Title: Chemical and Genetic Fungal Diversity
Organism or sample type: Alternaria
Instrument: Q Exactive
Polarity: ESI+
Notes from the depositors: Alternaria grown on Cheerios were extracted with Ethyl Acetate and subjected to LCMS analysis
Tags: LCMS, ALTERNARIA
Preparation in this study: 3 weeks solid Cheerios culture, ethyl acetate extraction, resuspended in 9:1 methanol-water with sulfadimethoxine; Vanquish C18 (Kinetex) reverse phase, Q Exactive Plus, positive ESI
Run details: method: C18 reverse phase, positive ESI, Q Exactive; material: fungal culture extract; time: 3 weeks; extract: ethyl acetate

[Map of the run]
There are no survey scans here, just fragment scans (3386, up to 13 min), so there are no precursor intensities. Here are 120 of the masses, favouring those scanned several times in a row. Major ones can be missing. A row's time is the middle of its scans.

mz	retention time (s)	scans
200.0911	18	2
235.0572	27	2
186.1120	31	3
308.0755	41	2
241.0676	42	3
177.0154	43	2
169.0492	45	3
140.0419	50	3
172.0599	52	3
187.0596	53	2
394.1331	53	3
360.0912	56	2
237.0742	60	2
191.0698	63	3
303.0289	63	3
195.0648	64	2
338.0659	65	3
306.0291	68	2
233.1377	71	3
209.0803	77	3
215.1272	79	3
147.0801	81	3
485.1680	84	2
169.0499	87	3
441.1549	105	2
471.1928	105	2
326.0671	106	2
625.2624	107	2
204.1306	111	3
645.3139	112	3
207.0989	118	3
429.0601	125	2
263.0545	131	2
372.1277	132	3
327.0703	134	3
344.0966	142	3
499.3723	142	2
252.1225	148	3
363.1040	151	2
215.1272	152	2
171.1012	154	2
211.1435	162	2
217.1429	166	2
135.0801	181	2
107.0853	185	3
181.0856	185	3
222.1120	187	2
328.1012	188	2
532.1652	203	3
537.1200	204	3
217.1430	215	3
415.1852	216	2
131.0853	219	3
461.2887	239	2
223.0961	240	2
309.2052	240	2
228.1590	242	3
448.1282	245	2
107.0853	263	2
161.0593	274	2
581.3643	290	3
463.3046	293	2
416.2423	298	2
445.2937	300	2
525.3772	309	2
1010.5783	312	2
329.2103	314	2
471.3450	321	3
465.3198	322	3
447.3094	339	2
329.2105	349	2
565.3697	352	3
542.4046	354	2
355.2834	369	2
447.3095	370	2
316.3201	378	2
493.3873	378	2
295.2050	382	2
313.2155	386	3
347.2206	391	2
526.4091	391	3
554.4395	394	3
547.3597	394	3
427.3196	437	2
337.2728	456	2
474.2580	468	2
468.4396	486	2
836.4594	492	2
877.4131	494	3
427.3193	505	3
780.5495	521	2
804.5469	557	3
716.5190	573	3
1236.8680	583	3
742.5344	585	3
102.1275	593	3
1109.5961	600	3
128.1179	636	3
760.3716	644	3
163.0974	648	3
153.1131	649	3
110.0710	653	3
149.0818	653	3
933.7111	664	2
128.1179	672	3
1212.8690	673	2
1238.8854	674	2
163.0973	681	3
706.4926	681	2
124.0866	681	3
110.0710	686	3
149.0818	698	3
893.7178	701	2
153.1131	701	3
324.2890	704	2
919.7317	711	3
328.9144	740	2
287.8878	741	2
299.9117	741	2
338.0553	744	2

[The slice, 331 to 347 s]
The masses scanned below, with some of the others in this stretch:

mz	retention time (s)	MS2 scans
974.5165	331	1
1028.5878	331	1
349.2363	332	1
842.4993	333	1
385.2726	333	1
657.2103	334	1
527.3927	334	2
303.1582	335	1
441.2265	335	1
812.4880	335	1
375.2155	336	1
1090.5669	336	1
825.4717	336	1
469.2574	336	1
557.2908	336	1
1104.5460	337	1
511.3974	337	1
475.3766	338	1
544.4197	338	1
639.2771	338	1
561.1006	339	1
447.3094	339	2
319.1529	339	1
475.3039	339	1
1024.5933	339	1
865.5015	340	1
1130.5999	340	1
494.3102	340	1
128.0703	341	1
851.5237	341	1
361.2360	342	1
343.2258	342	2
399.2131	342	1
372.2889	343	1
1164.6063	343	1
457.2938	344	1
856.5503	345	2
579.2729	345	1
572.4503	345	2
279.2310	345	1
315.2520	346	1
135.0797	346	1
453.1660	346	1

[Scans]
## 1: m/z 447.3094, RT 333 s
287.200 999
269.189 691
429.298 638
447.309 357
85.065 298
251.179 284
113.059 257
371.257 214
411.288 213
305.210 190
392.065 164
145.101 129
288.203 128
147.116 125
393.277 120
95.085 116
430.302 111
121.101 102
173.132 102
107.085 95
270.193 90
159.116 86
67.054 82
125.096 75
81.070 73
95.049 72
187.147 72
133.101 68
Ion formula C27H43O5+; adduct and structure open. Confidence 1.00. Class: Steroids and steroid derivatives.
Assigned peaks:
67.054 = C5H7+
81.070 = C6H9+
85.065 = C5H9O+
95.049 = C6H7O+
95.085 = C7H11+
107.085 = C8H11+
113.059 = C6H9O2+
125.096 = C8H13O+
133.101 = C10H13+
145.101 = C11H13+
147.116 = C11H15+
159.116 = C12H15+
173.132 = C13H17+
187.147 = C14H19+
269.189 = C19H25O+
287.200 = C19H27O2+
305.210 = C19H29O3+
371.257 = C24H35O3+
393.277 = C27H37O2+
411.288 = C27H39O3+
429.298 = C27H41O4+
447.309 = precursor

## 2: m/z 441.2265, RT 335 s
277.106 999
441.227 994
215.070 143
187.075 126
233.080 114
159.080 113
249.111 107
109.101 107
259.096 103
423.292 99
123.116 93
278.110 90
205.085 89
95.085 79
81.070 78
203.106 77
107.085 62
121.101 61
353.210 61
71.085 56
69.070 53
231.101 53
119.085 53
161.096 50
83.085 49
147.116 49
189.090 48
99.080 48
Ion C26H33O6+, likely [M+H]+ of C26H32O6; structure open. Confidence 0.74.
Assigned peaks:
69.070 = C5H9+
71.085 = C5H11+
81.070 = C6H9+
83.085 = C6H11+
95.085 = C7H11+
99.080 = C6H11O+
107.085 = C8H11+
109.101 = C8H13+
119.085 = C9H11+
123.116 = C9H15+
147.116 = C11H15+
159.080 = C11H11O+
161.096 = C11H13O+
187.075 = C12H11O2+
189.090 = C12H13O2+
203.106 = C13H15O2+
205.085 = C12H13O3+
215.070 = C13H11O3+
231.101 = C14H15O3+
233.080 = C13H13O4+
249.111 = C14H17O4+
259.096 = C15H15O4+
277.106 = C15H17O5+
353.210 = C23H29O3+
441.227 = precursor

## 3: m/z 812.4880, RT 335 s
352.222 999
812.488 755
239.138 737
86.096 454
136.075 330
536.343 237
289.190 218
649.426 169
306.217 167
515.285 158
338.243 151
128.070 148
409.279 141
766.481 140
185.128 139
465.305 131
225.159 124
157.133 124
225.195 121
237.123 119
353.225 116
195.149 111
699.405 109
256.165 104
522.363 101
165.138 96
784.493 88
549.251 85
Neutral losses: CH2O2 to 766.481. Fragments with one fitting formula: 165.138 C10H17N2+, 157.133 C8H17N2O+, 136.075 C8H10NO+, 128.070 C6H10NO2+, 86.096 C5H12N+. Commonly read as 136.075 (tyrosine immonium), 86.096 (leucine or isoleucine immonium), though other structures fit.

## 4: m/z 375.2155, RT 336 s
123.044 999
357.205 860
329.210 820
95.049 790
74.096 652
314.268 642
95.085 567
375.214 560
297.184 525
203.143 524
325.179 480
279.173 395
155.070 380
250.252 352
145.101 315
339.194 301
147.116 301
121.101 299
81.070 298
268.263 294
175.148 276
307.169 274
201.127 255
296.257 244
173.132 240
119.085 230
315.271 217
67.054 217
Ion C22H31O5+, likely [M+H]+ of C22H30O5; structure open. Confidence 0.96. Class: Prenol lipids.
Assigned peaks:
67.054 = C5H7+
81.070 = C6H9+
95.049 = C6H7O+
95.085 = C7H11+
119.085 = C9H11+
123.044 = C7H7O2+
145.101 = C11H13+
147.116 = C11H15+
155.070 = C8H11O3+
173.132 = C13H17+
175.148 = C13H19+
201.127 = C14H17O+
203.143 = C14H19O+
279.173 = C20H23O+
297.184 = C20H25O2+
307.169 = C21H23O2+
325.179 = C21H25O3+
329.210 = C21H29O3+
339.194 = C22H27O3+
357.205 = C22H29O4+
375.214 = precursor

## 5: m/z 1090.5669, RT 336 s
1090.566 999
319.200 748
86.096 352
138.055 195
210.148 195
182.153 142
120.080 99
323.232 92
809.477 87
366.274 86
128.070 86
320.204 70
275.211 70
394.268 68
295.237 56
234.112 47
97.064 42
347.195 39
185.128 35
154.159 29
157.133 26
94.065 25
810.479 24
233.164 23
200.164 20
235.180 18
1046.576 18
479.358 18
Fragments with one fitting formula: 138.055 C7H8NO2+, 128.070 C6H10NO2+, 120.080 C8H10N+, 97.064 C6H9O+, 86.096 C5H12N+. Commonly read as 86.096 (leucine or isoleucine immonium), though other structures fit.

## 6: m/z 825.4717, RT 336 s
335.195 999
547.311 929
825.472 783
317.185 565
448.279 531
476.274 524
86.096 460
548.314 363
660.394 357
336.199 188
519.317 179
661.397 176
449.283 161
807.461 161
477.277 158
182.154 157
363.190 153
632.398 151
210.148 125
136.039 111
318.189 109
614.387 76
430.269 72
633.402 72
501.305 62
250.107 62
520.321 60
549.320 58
Neutral losses: H2O to 807.461. Fragments with one fitting formula: 86.096 C5H12N+. Commonly read as 86.096 (leucine or isoleucine immonium), though other structures fit.

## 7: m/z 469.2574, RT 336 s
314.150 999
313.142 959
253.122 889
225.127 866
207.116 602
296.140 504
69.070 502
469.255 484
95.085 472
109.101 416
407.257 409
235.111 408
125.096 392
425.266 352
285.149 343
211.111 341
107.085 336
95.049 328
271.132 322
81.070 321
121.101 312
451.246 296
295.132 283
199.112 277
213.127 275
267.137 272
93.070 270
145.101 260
Ion formula C28H37O6+; adduct and structure open. Confidence 0.98.
Assigned peaks:
69.070 = C5H9+
81.070 = C6H9+
93.070 = C7H9+
95.049 = C6H7O+
95.085 = C7H11+
107.085 = C8H11+
109.101 = C8H13+
125.096 = C8H13O+
145.101 = C11H13+
199.112 = C14H15O+
207.116 = C16H15+
211.111 = C15H15O+
213.127 = C15H17O+
225.127 = C16H17O+
235.111 = C17H15O+
253.122 = C17H17O2+
267.137 = C18H19O2+
271.132 = C17H19O3+
285.149 = C18H21O3+
295.132 = C19H19O3+
296.140 = C19H20O3+•
313.142 = C19H21O4+
314.150 = C19H22O4+•
407.257 = C27H35O3+
425.266 = C27H37O4+
451.246 = C28H35O5+
469.255 = precursor

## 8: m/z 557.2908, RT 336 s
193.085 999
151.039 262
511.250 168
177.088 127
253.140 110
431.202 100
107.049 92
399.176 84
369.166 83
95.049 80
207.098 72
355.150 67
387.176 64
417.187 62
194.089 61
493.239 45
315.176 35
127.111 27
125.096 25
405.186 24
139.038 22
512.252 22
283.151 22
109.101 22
Neutral losses: C2H6O to 511.250. Fragments with one fitting formula: 107.049 C7H7O+, 95.049 C6H7O+.

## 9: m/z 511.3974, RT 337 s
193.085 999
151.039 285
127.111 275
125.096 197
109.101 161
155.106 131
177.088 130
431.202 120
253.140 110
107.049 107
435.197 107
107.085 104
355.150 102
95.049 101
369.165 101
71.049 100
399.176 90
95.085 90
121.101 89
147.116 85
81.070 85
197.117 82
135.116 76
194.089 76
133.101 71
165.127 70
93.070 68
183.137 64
Ion C30H55O6+, likely [M+H]+ of C30H54O6; structure open. This scan alone may not settle the call. Confidence 0.85.
Assigned peaks:
71.049 = C4H7O+
81.070 = C6H9+
93.070 = C7H9+
95.049 = C6H7O+
95.085 = C7H11+
107.049 = C7H7O+
107.085 = C8H11+
109.101 = C8H13+
125.096 = C8H13O+
127.111 = C8H15O+
133.101 = C10H13+
135.116 = C10H15+
147.116 = C11H15+
151.039 = C8H7O3+
155.106 = C9H15O2+
165.127 = C11H17O+
183.137 = C11H19O2+
193.085 = C11H13O3+
197.117 = C11H17O3+

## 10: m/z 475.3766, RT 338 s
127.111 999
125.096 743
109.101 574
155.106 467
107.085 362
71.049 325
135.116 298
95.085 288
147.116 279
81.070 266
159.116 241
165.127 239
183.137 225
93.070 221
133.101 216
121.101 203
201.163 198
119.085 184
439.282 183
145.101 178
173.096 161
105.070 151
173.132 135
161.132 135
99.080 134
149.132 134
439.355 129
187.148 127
Comes out with scan 9, and together they fit one molecule, C30H54O6, as [M+H]+ there and [M+H-2H2O]+ here. The ion is then C30H51O4+.
Assigned peaks:
71.049 = C4H7O+
81.070 = C6H9+
93.070 = C7H9+
95.085 = C7H11+
99.080 = C6H11O+
105.070 = C8H9+
107.085 = C8H11+
109.101 = C8H13+
119.085 = C9H11+
125.096 = C8H13O+
127.111 = C8H15O+
133.101 = C10H13+
135.116 = C10H15+
145.101 = C11H13+
147.116 = C11H15+
149.132 = C11H17+
155.106 = C9H15O2+
159.116 = C12H15+
161.132 = C12H17+
165.127 = C11H17O+
173.096 = C12H13O+
173.132 = C13H17+
183.137 = C11H19O2+
187.148 = C14H19+
201.163 = C15H21+
439.355 = C30H47O2+

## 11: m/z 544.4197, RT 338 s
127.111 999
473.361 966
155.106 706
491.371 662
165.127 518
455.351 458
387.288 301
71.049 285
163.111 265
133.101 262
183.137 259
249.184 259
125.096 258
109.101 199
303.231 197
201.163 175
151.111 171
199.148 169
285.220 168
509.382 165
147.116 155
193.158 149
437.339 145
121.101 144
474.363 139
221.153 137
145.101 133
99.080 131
Neutral losses: H2O + NH3 to 509.382. Ranked ion formulas (unconfirmed): C30H58NO7+ 0.81. Assuming C30H58NO7+: fragments: 509.382 C30H53O6+, 491.371 C30H51O5+, 473.361 C30H49O4+, 455.351 C30H47O3+, 285.220 C20H29O+, 249.184 C16H25O2+, 221.153 C14H21O2+, 201.163 C15H21+, 199.148 C15H19+, 193.158 C13H21O+, 183.137 C11H19O2+, 165.127 C11H17O+, 163.111 C11H15O+, 155.106 C9H15O2+, 151.111 C10H15O+, 147.116 C11H15+, 145.101 C11H13+, 133.101 C10H13+, 127.111 C8H15O+, 125.096 C8H13O+, 109.101 C8H13+, 99.080 C6H11O+, 71.049 C4H7O+.

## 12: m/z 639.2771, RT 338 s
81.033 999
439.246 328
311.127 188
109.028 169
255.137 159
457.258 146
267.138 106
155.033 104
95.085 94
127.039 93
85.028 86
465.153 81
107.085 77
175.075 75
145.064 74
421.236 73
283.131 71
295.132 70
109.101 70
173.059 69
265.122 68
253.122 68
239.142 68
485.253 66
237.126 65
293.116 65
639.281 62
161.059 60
Fragments with one fitting formula: 155.033 C7H7O4+, 127.039 C6H7O3+, 109.101 C8H13+, 109.028 C6H5O2+, 107.085 C8H11+, 95.085 C7H11+, 85.028 C4H5O2+, 81.033 C5H5O+. Ranked ion formulas (unconfirmed): C35H43O11+ 0.38.

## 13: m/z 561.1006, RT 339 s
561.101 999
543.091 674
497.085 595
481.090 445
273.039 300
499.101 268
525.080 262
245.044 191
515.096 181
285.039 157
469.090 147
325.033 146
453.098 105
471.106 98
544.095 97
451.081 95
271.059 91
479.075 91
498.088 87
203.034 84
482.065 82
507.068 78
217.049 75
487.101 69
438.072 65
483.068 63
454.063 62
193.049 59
Ion formula C29H21O12+; adduct and structure open. Confidence 0.99.
Assigned peaks:
193.049 = C10H9O4+
203.034 = C11H7O4+
217.049 = C12H9O4+
245.044 = C13H9O5+
271.059 = C15H11O5+
273.039 = C14H9O6+
285.039 = C15H9O6+
325.033 = C17H9O7+
451.081 = C27H15O7+
469.090 = C27H17O8+
471.106 = C27H19O8+
479.075 = C28H15O8+
481.090 = C28H17O8+
487.101 = C27H19O9+
497.085 = C28H17O9+
499.101 = C28H19O9+
507.068 = C29H15O9+
515.096 = C28H19O10+
525.080 = C29H17O10+
543.091 = C29H19O11+
561.101 = precursor

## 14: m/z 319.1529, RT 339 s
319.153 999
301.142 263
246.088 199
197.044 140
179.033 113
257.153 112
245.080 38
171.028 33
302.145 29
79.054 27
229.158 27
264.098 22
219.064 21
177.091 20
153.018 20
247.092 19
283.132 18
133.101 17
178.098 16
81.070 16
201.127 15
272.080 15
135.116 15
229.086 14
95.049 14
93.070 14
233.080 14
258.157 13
Ion C18H23O5+, likely [M+H]+ of C18H22O5; structure open. Confidence 0.94.
Assigned peaks:
79.054 = C6H7+
81.070 = C6H9+
93.070 = C7H9+
95.049 = C6H7O+
133.101 = C10H13+
135.116 = C10H15+
153.018 = C7H5O4+
171.028 = C7H7O5+
177.091 = C11H13O2+
179.033 = C9H7O4+
197.044 = C9H9O5+
201.127 = C14H17O+
219.064 = C12H11O4+
229.086 = C14H13O3+
229.158 = C16H21O+
233.080 = C13H13O4+
245.080 = C14H13O4+
246.088 = C14H14O4+•
257.153 = C17H21O2+
283.132 = C18H19O3+
301.142 = C18H21O4+
319.153 = precursor

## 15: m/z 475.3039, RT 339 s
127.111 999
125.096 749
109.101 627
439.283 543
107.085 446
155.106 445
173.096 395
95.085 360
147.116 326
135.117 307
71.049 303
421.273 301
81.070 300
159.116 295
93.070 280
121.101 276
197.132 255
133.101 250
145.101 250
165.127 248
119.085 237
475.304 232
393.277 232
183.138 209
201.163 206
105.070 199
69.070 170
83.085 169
Ion formula C28H43O6+; adduct and structure open. Confidence 0.98.
Assigned peaks:
69.070 = C5H9+
71.049 = C4H7O+
81.070 = C6H9+
83.085 = C6H11+
93.070 = C7H9+
95.085 = C7H11+
105.070 = C8H9+
107.085 = C8H11+
109.101 = C8H13+
119.085 = C9H11+
125.096 = C8H13O+
127.111 = C8H15O+
133.101 = C10H13+
135.117 = C10H15+
145.101 = C11H13+
147.116 = C11H15+
155.106 = C9H15O2+
159.116 = C12H15+
165.127 = C11H17O+
173.096 = C12H13O+
183.138 = C11H19O2+
197.132 = C15H17+
201.163 = C15H21+
393.277 = C27H37O2+
421.273 = C28H37O3+
439.283 = C28H39O4+
475.304 = precursor

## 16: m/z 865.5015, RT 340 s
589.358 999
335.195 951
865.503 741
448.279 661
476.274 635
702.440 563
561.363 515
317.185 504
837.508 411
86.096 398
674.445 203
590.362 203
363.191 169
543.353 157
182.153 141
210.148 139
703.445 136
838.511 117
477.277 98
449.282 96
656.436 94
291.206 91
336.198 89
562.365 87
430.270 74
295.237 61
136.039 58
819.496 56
Neutral losses: CO to 837.508. Fragments with one fitting formula: 86.096 C5H12N+. Commonly read as 86.096 (leucine or isoleucine immonium), though other structures fit.

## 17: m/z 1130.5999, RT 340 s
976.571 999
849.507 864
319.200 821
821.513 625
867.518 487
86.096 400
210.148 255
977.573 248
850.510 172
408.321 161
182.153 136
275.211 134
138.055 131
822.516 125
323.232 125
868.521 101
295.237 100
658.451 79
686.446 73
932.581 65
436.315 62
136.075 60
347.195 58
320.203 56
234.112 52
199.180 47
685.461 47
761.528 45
Fragments with one fitting formula: 138.055 C7H8NO2+, 136.075 C8H10NO+, 86.096 C5H12N+. Commonly read as 86.096 (leucine or isoleucine immonium), though other structures fit.

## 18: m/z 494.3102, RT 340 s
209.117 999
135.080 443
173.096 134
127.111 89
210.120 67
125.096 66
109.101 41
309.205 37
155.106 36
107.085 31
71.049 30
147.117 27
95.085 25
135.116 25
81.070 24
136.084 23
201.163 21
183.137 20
[M+NH4]+ of C27H40O7, probably CCCCOCCOCC(O)COc1ccc(C(C)(C)c2ccc(OCC(O)CO)cc2)cc1. Confidence 0.76.
Structure candidates for C27H40O7 [M+NH4]+, most likely first:
CCCCOCCOCC(O)COc1ccc(C(C)(C)c2ccc(OCC(O)CO)cc2)cc1, p=0.76
not listed, p=0.24
Assigned peaks:
109.101 = C8H13+
125.096 = C8H13O+
127.111 = C8H15O+
135.080 = C9H11O+
173.096 = C12H13O+
209.117 = C12H17O3+ from *C(C)(C)c1ccc(OCC(O)CO)cc1

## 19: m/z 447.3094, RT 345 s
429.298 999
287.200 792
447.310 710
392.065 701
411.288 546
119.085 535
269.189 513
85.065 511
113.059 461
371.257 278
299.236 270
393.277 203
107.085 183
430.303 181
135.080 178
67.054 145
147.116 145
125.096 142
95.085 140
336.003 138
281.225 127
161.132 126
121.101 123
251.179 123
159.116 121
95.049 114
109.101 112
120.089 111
Ion C27H43O5+, likely [M+H]+ of C27H42O5; structure open. Confidence 0.73.
Assigned peaks:
67.054 = C5H7+
85.065 = C5H9O+
95.049 = C6H7O+
95.085 = C7H11+
107.085 = C8H11+
109.101 = C8H13+
113.059 = C6H9O2+
119.085 = C9H11+
125.096 = C8H13O+
135.080 = C9H11O+
147.116 = C11H15+
159.116 = C12H15+
161.132 = C12H17+
269.189 = C19H25O+
281.225 = C21H29+
287.200 = C19H27O2+
299.236 = C21H31O+
371.257 = C24H35O3+
393.277 = C27H37O2+
411.288 = C27H39O3+
429.298 = C27H41O4+
447.310 = precursor

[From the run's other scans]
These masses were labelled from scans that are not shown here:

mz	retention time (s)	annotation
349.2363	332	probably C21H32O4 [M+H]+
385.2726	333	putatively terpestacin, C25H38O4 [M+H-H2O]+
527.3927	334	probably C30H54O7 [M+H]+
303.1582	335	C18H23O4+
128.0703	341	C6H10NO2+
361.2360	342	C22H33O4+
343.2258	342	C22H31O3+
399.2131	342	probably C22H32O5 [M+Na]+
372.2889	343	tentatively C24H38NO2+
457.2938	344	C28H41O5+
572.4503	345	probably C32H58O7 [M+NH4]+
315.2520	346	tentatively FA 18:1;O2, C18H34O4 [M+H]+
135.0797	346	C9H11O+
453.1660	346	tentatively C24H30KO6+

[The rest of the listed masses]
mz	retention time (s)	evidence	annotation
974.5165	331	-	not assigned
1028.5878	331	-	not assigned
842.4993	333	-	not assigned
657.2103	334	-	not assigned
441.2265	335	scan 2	probably C26H32O6 [M+H]+
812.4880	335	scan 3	not assigned
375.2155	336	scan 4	probably C22H30O5 [M+H]+
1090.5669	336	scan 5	not assigned
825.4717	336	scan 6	not assigned
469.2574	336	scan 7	C28H37O6+
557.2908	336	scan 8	not assigned
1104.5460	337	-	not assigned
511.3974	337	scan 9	probably C30H54O6 [M+H]+
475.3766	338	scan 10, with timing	probably [M+H-2H2O]+ of the molecule that gives 511.3974 (C30H54O6)
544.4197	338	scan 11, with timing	probably [M+NH4]+ of the molecule that gives 527.3927 (C30H54O7)
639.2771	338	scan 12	not assigned
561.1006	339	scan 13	C29H21O12+
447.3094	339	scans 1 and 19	probably C27H42O5 [M+H]+
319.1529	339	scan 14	probably C18H22O5 [M+H]+
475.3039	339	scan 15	C28H43O6+
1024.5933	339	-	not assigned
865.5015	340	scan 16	not assigned
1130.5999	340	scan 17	not assigned
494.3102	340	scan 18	likely CCCCOCCOCC(O)COc1ccc(C(C)(C)c2ccc(OCC(O)CO)cc2)cc1, C27H40O7 [M+NH4]+, usually a lab contaminant
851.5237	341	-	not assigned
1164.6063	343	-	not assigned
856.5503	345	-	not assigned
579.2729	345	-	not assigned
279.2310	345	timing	probably [M+H-2H2O]+ of the molecule that gives 315.2520 (tentatively FA 18:1;O2)

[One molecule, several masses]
- At 334 s, 2 masses probably come from one molecule, C30H54O7: 527.3927 [M+H]+ and 544.4197 [M+NH4]+.
- At 337 s, 2 masses probably come from one molecule, C30H54O6: 511.3974 [M+H]+ and 475.3766 [M+H-2H2O]+.
- At 346 s, 2 masses probably come from one molecule, tentatively FA 18:1;O2 (C18H34O4): 315.2520 [M+H]+ and 279.2310 [M+H-2H2O]+.